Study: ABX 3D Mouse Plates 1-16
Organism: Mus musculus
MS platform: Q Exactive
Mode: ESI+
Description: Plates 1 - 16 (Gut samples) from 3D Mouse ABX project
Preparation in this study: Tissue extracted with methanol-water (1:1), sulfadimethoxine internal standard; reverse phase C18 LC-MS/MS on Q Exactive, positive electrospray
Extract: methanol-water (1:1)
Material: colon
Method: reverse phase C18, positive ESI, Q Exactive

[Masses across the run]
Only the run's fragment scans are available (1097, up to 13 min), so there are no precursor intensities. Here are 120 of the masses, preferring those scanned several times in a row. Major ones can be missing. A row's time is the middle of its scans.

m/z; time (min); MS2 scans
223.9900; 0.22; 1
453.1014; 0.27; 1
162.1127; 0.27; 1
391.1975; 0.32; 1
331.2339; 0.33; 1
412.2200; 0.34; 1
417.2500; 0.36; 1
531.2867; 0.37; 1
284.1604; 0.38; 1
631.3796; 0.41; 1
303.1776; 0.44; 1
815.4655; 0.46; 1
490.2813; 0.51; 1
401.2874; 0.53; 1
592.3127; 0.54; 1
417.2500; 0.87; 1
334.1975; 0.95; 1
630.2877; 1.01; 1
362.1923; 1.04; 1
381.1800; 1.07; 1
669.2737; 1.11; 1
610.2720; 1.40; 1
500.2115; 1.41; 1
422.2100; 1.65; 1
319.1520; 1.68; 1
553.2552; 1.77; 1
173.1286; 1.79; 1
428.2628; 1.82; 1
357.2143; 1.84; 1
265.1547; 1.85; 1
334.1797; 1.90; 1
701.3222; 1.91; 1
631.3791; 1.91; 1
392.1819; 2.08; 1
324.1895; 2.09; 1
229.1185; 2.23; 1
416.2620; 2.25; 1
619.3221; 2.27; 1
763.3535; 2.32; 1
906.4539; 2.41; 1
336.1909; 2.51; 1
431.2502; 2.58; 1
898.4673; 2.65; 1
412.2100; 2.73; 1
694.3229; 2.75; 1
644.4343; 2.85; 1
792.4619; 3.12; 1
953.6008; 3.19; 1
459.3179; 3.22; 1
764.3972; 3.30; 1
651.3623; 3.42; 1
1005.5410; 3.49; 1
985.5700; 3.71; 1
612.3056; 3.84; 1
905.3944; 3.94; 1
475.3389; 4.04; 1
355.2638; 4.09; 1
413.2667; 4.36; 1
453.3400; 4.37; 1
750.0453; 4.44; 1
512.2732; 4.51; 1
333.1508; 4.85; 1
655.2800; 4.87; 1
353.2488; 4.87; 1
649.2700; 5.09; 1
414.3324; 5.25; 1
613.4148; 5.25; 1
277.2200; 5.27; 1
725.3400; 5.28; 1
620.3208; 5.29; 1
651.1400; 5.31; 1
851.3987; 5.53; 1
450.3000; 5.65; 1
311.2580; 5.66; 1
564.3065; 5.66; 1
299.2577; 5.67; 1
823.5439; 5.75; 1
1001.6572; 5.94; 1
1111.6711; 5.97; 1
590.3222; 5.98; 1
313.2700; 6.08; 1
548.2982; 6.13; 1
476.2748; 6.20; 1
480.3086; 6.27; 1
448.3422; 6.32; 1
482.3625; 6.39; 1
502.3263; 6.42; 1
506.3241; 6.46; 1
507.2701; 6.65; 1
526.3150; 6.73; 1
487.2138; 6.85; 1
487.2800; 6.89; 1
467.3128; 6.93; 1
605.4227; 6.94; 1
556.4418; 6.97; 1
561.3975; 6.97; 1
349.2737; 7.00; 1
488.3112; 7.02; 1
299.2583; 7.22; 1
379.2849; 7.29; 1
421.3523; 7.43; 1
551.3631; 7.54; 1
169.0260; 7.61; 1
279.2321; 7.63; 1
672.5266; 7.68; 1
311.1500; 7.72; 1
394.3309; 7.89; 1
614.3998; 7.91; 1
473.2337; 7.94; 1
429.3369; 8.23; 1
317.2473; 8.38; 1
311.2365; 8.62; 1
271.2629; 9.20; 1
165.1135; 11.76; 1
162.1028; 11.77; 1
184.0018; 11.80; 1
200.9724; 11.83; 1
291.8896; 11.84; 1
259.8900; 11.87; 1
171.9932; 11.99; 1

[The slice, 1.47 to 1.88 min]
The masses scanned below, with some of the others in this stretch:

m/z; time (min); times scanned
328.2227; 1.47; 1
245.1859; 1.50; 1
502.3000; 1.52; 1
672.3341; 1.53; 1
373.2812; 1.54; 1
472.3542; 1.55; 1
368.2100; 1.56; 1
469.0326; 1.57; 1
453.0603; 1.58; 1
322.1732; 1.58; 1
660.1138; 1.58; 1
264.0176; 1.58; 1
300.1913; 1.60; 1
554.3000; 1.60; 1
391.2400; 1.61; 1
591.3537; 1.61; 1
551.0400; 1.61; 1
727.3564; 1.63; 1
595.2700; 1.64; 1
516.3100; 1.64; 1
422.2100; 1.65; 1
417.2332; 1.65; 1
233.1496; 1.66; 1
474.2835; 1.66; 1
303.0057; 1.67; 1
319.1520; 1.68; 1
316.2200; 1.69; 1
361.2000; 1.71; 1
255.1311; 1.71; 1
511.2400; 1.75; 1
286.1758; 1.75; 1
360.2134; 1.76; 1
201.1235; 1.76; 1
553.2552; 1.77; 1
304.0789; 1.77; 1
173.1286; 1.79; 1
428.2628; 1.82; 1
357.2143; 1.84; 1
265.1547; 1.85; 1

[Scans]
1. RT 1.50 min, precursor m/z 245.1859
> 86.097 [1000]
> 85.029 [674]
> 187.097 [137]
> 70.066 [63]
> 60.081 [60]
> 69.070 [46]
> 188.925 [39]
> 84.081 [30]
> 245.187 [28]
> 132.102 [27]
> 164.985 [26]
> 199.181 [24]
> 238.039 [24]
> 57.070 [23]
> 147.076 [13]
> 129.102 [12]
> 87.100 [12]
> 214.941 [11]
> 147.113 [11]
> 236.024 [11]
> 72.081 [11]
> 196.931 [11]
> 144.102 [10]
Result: Tentatively Leucylleucine, CC(C)CC(N)C(=O)NC(CC(C)C)C(=O)O or a related isomer (C12H24N2O3, [M+H]+). Estimated probability 0.54. Class: Carboxylic acids and derivatives.
Assigned peaks:
m/z 60.081 C3H10N+
m/z 69.070 C5H9+
m/z 70.066 C4H8N+
m/z 85.029 C4H5O2+
m/z 86.097 C5H12N+
m/z 245.187 C12H25N2O3+ (precursor)

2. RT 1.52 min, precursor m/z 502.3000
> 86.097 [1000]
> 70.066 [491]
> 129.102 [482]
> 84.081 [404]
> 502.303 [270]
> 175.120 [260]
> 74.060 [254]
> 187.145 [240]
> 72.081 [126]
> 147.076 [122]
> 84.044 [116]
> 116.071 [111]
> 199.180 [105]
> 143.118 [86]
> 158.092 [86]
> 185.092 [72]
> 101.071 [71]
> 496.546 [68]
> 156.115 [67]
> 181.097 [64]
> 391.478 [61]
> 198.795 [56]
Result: C21H40N7O7+; most likely C21H39N7O7 as [M+H]+. No structure assigned. Estimated probability 0.88. Class: Carboxylic acids and derivatives.
Assigned peaks:
m/z 70.066 C4H8N+
m/z 72.081 C4H10N+
m/z 74.060 C3H8NO+
m/z 84.044 C4H6NO+
m/z 84.081 C5H10N+
m/z 86.097 C5H12N+
m/z 101.071 C4H9N2O+
m/z 116.071 C5H10NO2+
m/z 129.102 C6H13N2O+
m/z 143.118 C7H15N2O+
m/z 147.076 C5H11N2O3+
m/z 158.092 C6H12N3O2+
m/z 175.120 C6H15N4O2+
m/z 181.097 C9H13N2O2+
m/z 185.092 C8H13N2O3+
m/z 187.145 C9H19N2O2+
m/z 199.180 C11H23N2O+
m/z 502.303 C21H40N7O7+ (precursor)

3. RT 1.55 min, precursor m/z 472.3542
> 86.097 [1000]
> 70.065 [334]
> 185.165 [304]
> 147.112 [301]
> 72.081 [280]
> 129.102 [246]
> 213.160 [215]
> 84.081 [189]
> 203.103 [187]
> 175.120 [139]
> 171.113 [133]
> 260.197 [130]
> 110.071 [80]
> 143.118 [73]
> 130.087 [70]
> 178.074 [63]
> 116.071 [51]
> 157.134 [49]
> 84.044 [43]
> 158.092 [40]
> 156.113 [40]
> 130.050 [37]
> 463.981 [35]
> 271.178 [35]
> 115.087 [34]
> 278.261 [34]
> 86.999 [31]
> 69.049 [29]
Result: Small ions: 171.113 C8H15N2O2+, 147.112 C6H15N2O2+, 143.118 C7H15N2O+, 130.087 C6H12NO2+, 129.102 C6H13N2O+, 116.071 C5H10NO2+, 110.071 C5H8N3+, 86.097 C5H12N+, 84.081 C5H10N+, 72.081 C4H10N+, 70.065 C4H8N+. Often a marker: 86.097 (leucine or isoleucine immonium), 84.081 (lysine or pipecolate immonium), 70.065 (proline immonium); isomers are possible. Candidate ion formulas, none certain: C28H46N3O3+, score 0.16.

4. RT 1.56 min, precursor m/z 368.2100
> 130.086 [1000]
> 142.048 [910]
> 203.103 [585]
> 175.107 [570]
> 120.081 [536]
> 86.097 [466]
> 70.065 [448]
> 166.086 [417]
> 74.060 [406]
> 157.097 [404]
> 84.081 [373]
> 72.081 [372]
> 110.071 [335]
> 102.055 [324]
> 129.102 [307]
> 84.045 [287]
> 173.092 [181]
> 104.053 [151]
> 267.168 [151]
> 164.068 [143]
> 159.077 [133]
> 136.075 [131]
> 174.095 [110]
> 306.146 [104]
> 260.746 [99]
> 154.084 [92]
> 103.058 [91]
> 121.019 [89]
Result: Small ions: 159.077 C6H11N2O3+, 157.097 C7H13N2O2+, 130.086 C6H12NO2+, 129.102 C6H13N2O+, 120.081 C8H10N+, 110.071 C5H8N3+, 102.055 C4H8NO2+, 86.097 C5H12N+, 84.081 C5H10N+, 84.045 C4H6NO+, 74.060 C3H8NO+, 72.081 C4H10N+, 70.065 C4H8N+. Often a marker: 120.081 (phenylalanine immonium), 110.071 (histidine immonium), 86.097 (leucine or isoleucine immonium); isomers are possible.

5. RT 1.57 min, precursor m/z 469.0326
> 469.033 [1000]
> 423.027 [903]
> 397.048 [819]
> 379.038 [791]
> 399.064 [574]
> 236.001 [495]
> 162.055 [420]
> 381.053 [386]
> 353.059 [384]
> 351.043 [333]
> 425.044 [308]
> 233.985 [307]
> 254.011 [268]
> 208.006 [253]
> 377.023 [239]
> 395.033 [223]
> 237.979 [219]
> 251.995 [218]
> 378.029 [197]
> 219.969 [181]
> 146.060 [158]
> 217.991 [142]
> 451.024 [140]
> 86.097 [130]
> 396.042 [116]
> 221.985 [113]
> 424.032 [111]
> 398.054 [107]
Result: Precursor loses H2O to 451.024, CO2 to 425.044, CH2O2 to 423.027, C2H2O3 to 395.033. Small ions: 86.097 C5H12N+.

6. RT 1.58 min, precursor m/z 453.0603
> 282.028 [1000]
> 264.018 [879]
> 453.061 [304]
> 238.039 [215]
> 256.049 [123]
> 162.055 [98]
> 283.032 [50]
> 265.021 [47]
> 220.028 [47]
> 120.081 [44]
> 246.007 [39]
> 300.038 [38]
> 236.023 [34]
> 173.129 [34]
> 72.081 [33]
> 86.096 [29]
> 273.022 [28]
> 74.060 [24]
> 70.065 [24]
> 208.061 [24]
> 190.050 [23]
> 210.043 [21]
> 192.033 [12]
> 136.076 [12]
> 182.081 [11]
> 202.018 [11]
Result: Candidate ion formulas, none certain: C18H17N2O10S+, score 0.86. If right, neutral C18H16N2O10S, [M+H]+. If C18H17N2O10S+: assigned product ions: 282.028 C8H12NO8S+, 264.018 C8H10NO7S+, 220.028 C7H10NO5S+, 162.055 C9H8NO2+, 120.081 C8H10N+.

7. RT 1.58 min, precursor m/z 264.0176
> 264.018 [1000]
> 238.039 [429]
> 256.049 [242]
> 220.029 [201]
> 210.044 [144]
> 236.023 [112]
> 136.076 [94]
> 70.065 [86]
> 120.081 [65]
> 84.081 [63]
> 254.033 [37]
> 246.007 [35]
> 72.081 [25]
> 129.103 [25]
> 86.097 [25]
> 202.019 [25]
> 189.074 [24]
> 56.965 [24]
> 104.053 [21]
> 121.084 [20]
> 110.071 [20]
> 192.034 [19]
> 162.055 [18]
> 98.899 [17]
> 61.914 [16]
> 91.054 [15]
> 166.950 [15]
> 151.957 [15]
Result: Precursor loses CO to 236.023, CO2 to 220.029. Small ions: 70.065 C4H8N+. Often a marker: 70.065 (proline immonium); isomers are possible.

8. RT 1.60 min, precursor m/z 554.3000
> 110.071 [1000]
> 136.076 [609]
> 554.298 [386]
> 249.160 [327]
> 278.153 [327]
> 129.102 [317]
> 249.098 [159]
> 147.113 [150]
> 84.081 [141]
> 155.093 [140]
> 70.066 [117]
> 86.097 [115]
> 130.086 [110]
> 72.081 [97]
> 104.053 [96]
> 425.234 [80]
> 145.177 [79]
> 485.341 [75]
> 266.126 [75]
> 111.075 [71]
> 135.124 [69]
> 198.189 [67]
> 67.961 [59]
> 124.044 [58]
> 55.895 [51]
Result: C26H44N5O6S+; most likely C26H43N5O6S as [M+H]+. No structure assigned. Estimated probability 0.96. Class: Polypeptides.
Assigned peaks:
m/z 70.066 C4H8N+
m/z 72.081 C4H10N+
m/z 84.081 C5H10N+
m/z 86.097 C5H12N+
m/z 104.053 C4H10NS+
m/z 110.071 C5H8N3+
m/z 129.102 C6H13N2O+
m/z 130.086 C6H12NO2+
m/z 135.124 C4H15N4O+
m/z 136.076 C8H10NO+
m/z 147.113 C6H15N2O2+
m/z 155.093 C6H11N4O+
m/z 249.098 C11H13N4O3+
m/z 249.160 C14H21N2O2+
m/z 266.126 C11H16N5O3+
m/z 554.298 C26H44N5O6S+ (precursor)

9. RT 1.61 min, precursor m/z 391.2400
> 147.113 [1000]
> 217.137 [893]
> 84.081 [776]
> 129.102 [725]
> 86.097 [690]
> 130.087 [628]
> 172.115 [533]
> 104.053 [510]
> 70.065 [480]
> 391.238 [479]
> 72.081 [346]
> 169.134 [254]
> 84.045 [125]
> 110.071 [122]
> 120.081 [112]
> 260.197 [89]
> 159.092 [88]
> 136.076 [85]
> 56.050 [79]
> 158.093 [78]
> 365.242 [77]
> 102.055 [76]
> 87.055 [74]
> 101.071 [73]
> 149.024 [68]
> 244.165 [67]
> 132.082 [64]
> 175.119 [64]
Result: Small ions: 169.134 C9H17N2O+, 159.092 C10H11N2+, 147.113 C6H15N2O2+, 136.076 C8H10NO+, 130.087 C6H12NO2+, 129.102 C6H13N2O+, 120.081 C8H10N+, 110.071 C5H8N3+, 102.055 C4H8NO2+, 101.071 C4H9N2O+, 87.055 C3H7N2O+, 86.097 C5H12N+, 84.081 C5H10N+, 84.045 C4H6NO+, 72.081 C4H10N+, 70.065 C4H8N+, 56.050 C3H6N+. Often a marker: 86.097 (leucine or isoleucine immonium), 84.081 (lysine or pipecolate immonium), 70.065 (proline immonium); isomers are possible. Candidate ion formulas, none certain: C22H35N2O2S+, score 0.11.

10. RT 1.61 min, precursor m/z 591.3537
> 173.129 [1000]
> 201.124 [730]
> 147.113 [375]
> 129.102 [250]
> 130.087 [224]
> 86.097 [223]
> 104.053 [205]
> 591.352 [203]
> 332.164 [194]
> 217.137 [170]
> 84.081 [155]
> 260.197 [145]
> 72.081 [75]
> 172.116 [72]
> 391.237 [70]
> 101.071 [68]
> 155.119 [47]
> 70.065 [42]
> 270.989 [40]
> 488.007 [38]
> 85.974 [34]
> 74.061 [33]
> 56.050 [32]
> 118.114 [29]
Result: Small ions: 173.129 C8H17N2O2+, 147.113 C6H15N2O2+, 130.087 C6H12NO2+, 129.102 C6H13N2O+, 101.071 C4H9N2O+, 86.097 C5H12N+, 84.081 C5H10N+, 72.081 C4H10N+. Often a marker: 86.097 (leucine or isoleucine immonium), 84.081 (lysine or pipecolate immonium); isomers are possible.

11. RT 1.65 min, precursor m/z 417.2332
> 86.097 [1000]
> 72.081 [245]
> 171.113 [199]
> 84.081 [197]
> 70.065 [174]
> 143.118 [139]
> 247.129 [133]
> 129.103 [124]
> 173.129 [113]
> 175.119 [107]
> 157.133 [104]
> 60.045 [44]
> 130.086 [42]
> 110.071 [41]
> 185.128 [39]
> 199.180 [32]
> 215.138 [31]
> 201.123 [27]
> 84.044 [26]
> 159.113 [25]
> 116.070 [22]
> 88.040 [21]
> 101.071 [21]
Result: C18H33N4O7+; most likely C18H32N4O7 as [M+H]+. No structure assigned. Estimated probability 0.97. Class: Polypeptides.
Assigned peaks:
m/z 60.045 C2H6NO+
m/z 70.065 C4H8N+
m/z 72.081 C4H10N+
m/z 84.081 C5H10N+
m/z 86.097 C5H12N+
m/z 110.071 C5H8N3+
m/z 129.103 C6H13N2O+
m/z 130.086 C6H12NO2+
m/z 143.118 C7H15N2O+
m/z 157.133 C8H17N2O+
m/z 171.113 C8H15N2O2+
m/z 173.129 C8H17N2O2+
m/z 175.119 C6H15N4O2+
m/z 247.129 C10H19N2O5+

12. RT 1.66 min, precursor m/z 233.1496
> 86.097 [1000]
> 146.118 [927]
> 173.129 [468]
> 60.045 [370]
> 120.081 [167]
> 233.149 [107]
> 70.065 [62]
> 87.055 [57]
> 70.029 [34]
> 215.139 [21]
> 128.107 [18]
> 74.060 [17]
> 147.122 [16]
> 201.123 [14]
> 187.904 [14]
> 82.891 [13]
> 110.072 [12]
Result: Level 3: related to the [M+H]+ ion of Serylleucine, CC(C)CC(NC(=O)C(N)CO)C(=O)O, with +CH2 (+14.0157 Da). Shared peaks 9, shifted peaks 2. That gives C10H20N2O4 ([M+H]+). Reads as one more CH2 (methylated form or homolog). The link is tentative.
Assigned peaks:
m/z 60.045 C2H6NO+
m/z 70.029 C3H4NO+
m/z 70.065 C4H8N+
m/z 74.060 C3H8NO+
m/z 86.097 C5H12N+
m/z 87.055 C3H7N2O+
m/z 120.081 C8H10N+
m/z 128.107 C7H14NO+
m/z 146.118 C7H16NO2+
m/z 173.129 C8H17N2O2+
m/z 201.123 C9H17N2O3+
m/z 215.139 C10H19N2O3+
m/z 233.149 C10H21N2O4+ (precursor)

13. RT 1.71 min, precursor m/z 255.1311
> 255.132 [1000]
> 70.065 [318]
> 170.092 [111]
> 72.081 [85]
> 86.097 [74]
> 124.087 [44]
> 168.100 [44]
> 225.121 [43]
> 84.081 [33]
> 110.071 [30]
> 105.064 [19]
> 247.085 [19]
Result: Comes out with scan 12, and together they fit one molecule, C10H20N2O4, as [M+H]+ there and [M+Na]+ here. That would make the ion C10H20N2NaO4+.
Assigned peaks:
m/z 70.065 C4H8N+
m/z 72.081 C4H10N+
m/z 84.081 C5H10N+
m/z 86.097 C5H12N+
m/z 168.100 C7H15NNaO2+
m/z 225.121 C9H18N2NaO3+
m/z 255.132 C10H20N2NaO4+ (precursor)

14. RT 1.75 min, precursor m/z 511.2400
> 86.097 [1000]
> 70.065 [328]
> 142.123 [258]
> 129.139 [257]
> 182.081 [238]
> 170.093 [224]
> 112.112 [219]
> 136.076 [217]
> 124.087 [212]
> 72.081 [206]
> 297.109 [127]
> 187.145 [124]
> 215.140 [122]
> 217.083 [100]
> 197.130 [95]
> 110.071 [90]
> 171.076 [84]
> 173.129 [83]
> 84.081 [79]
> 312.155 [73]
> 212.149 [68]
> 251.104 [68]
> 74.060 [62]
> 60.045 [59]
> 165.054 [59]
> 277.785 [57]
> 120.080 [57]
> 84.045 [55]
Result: C23H35N4O9+; most likely C23H34N4O9 as [M+H]+. No structure assigned. Estimated probability 0.95. Class: Polypeptides.
Assigned peaks:
m/z 60.045 C2H6NO+
m/z 70.065 C4H8N+
m/z 72.081 C4H10N+
m/z 74.060 C3H8NO+
m/z 84.045 C4H6NO+
m/z 84.081 C5H10N+
m/z 86.097 C5H12N+
m/z 110.071 C5H8N3+
m/z 112.112 C7H14N+
m/z 120.080 C8H10N+
m/z 124.087 C6H10N3+
m/z 129.139 C7H17N2+
m/z 136.076 C8H10NO+
m/z 142.123 C8H16NO+
m/z 165.054 C9H9O3+
m/z 170.093 C7H12N3O2+
m/z 171.076 C7H11N2O3+
m/z 173.129 C8H17N2O2+
m/z 182.081 C9H12NO3+
m/z 187.145 C9H19N2O2+
m/z 215.140 C10H19N2O3+
m/z 217.083 C8H13N2O5+
m/z 251.104 C12H15N2O4+
m/z 297.109 C13H17N2O6+
m/z 312.155 C14H22N3O5+
Chance of each structure for C23H34N4O9 [M+H]+:
CC(C)CC(N)C(=O)NC(C(=O)NC(CC(=O)O)C(=O)NC(Cc1ccc(O)cc1)C(=O)O)C(C)O (in silico) (14%)
CCC(C)C(N)C(=O)NC(C(=O)NC(CC(=O)O)C(=O)NC(Cc1ccc(O)cc1)C(=O)O)C(C)O (in silico) (5%)
not listed (81%)

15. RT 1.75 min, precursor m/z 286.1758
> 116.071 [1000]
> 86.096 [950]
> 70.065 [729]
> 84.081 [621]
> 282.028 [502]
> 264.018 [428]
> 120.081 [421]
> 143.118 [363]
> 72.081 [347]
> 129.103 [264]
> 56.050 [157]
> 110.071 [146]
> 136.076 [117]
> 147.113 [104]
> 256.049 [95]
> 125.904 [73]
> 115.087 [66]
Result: C13H24N3O4+; most likely C13H23N3O4 as [M+H]+. No structure assigned. Estimated probability 0.98.
Assigned peaks:
m/z 56.050 C3H6N+
m/z 70.065 C4H8N+
m/z 72.081 C4H10N+
m/z 84.081 C5H10N+
m/z 86.096 C5H12N+
m/z 110.071 C5H8N3+
m/z 115.087 C5H11N2O+
m/z 116.071 C5H10NO2+
m/z 120.081 C8H10N+
m/z 129.103 C6H13N2O+
m/z 136.076 C8H10NO+
m/z 143.118 C7H15N2O+
m/z 147.113 C6H15N2O2+
Chance of each structure for C13H23N3O4 [M+H]+:
Gly-Ile-Pro, CCC(C)C(NC(=O)CN)C(=O)N1CCCC1C(=O)O (33%)
CC(C)CC(N)C(=O)NCC(=O)N1CCCC1C(=O)O (4%)
Gly-Leu-Pro, CC(C)CC(NC(=O)CN)C(=O)N1CCCC1C(=O)O (4%)
not listed (59%)

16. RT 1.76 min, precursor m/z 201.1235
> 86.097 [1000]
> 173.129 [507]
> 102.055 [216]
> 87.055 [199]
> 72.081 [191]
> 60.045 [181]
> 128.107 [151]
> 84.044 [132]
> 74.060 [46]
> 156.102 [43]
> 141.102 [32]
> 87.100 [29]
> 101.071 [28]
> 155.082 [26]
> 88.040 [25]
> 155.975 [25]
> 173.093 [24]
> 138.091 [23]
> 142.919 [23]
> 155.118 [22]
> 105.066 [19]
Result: C9H17N2O3+; most likely C9H16N2O3 as [M+H]+. No structure assigned. Estimated probability 0.87. Class: Carboxylic acids and derivatives.
Assigned peaks:
m/z 60.045 C2H6NO+
m/z 72.081 C4H10N+
m/z 74.060 C3H8NO+
m/z 84.044 C4H6NO+
m/z 86.097 C5H12N+
m/z 87.055 C3H7N2O+
m/z 102.055 C4H8NO2+
m/z 128.107 C7H14NO+
m/z 156.102 C8H14NO2+
m/z 173.129 C8H17N2O2+
Chance of each structure for C9H16N2O3 [M+H]+:
Cyclo-(Ile-Ser), CCC(C)C1NC(=O)C(CO)NC1=O (29%)
CC(C)CC1N=C(O)C(CO)N=C1O (19%)
not listed (52%)

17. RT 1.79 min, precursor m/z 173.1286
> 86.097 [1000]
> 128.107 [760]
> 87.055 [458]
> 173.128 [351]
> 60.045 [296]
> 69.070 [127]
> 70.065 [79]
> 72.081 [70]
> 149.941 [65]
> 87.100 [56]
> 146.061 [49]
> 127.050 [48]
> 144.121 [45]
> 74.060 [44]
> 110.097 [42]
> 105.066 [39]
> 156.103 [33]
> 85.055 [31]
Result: Composition C8H17N2O2+; not identified further. Estimated probability 1.00. Class: Carboxylic acids and derivatives.
Assigned peaks:
m/z 60.045 C2H6NO+
m/z 69.070 C5H9+
m/z 70.065 C4H8N+
m/z 72.081 C4H10N+
m/z 74.060 C3H8NO+
m/z 86.097 C5H12N+
m/z 87.055 C3H7N2O+
m/z 110.097 C7H12N+
m/z 128.107 C7H14NO+
m/z 173.128 C8H17N2O2+ (precursor)

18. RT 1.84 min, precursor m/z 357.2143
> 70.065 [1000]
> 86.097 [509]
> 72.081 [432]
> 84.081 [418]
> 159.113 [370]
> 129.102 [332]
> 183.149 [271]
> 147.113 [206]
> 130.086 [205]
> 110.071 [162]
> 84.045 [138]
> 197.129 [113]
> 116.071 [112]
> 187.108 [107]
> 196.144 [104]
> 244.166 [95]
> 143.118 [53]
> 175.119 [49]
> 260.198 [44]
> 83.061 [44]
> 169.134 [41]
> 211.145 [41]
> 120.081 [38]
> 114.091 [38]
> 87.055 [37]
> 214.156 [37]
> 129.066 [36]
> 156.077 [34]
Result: C16H29N4O5+; most likely C16H28N4O5 as [M+H]+. No structure assigned. Estimated probability 0.95.
Assigned peaks:
m/z 70.065 C4H8N+
m/z 72.081 C4H10N+
m/z 83.061 C4H7N2+
m/z 84.045 C4H6NO+
m/z 84.081 C5H10N+
m/z 86.097 C5H12N+
m/z 110.071 C5H8N3+
m/z 116.071 C5H10NO2+
m/z 129.102 C6H13N2O+
m/z 130.086 C6H12NO2+
m/z 143.118 C7H15N2O+
m/z 147.113 C6H15N2O2+
m/z 159.113 C7H15N2O2+
m/z 169.134 C9H17N2O+
m/z 175.119 C6H15N4O2+
m/z 183.149 C10H19N2O+
m/z 187.108 C8H15N2O3+
m/z 196.144 C10H18N3O+
m/z 197.129 C10H17N2O2+
m/z 211.145 C11H19N2O2+
m/z 244.166 C11H22N3O3+
m/z 260.198 C12H26N3O3+

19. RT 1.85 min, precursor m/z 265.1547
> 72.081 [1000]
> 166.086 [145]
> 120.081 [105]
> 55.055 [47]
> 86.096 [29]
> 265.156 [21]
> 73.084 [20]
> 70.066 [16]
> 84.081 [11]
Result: C14H20N2O3, seen as [M+H]+. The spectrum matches Valylphenylalanine, C(c1ccccc1)C(NC(=O)C(N)C(C)C)C(=O)O (MSI level 2). Regioisomers cannot be ruled out by MS2. Belongs to Organic acids and derivatives / Carboxylic acids and derivatives.
Assigned peaks:
m/z 55.055 C4H7+
m/z 70.066 C4H8N+
m/z 72.081 C4H10N+ valine immonium
m/z 84.081 C5H10N+
m/z 86.096 C5H12N+
m/z 120.081 C8H10N+ phenylalanine immonium
m/z 166.086 C9H12NO2+
m/z 265.156 C14H21N2O3+ (precursor)

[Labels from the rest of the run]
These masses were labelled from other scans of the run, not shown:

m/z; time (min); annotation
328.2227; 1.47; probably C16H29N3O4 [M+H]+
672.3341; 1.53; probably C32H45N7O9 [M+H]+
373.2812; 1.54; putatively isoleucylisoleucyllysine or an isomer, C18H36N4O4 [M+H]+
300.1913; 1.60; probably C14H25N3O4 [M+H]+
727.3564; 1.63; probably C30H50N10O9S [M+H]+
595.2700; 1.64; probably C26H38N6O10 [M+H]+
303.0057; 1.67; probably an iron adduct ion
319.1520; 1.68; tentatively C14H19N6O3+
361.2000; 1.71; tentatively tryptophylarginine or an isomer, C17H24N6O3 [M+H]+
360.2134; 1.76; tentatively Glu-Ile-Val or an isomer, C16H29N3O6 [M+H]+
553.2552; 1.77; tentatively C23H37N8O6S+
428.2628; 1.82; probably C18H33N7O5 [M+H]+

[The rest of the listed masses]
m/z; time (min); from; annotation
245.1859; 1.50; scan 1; tentatively Leucylleucine or an isomer, C12H24N2O3 [M+H]+
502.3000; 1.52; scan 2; probably C21H39N7O7 [M+H]+
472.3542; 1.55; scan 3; unknown
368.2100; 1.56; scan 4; unknown
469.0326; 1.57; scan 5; unknown
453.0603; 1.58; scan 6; unknown
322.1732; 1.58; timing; probably [M+Na]+ of the molecule that gives 300.1913 (C14H25N3O4)
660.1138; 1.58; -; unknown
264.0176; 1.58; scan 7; unknown
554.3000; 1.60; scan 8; probably C26H43N5O6S [M+H]+
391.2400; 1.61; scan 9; unknown
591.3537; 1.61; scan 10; unknown
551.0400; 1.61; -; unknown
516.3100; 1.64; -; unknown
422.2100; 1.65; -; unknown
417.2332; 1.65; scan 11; probably C18H32N4O7 [M+H]+
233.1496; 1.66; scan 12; probably C10H20N2O4 [M+H]+
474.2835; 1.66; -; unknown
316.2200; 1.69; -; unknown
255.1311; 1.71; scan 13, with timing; probably [M+Na]+ of the molecule that gives 233.1496 (C10H20N2O4)
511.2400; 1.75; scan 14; probably C23H34N4O9 [M+H]+
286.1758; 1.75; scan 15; probably C13H23N3O4 [M+H]+
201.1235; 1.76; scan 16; probably C9H16N2O3 [M+H]+
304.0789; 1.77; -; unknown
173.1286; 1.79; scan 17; C8H17N2O2+
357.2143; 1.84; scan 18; probably C16H28N4O5 [M+H]+
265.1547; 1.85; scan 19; putatively Valylphenylalanine, C14H20N2O3 [M+H]+

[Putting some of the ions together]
- At 1.60 min, 2 masses probably come from one molecule, C14H25N3O4: 300.1913 [M+H]+ and 322.1732 [M+Na]+.
- At 1.66 min, 2 masses probably come from one molecule, C10H20N2O4: 233.1496 [M+H]+ and 255.1311 [M+Na]+.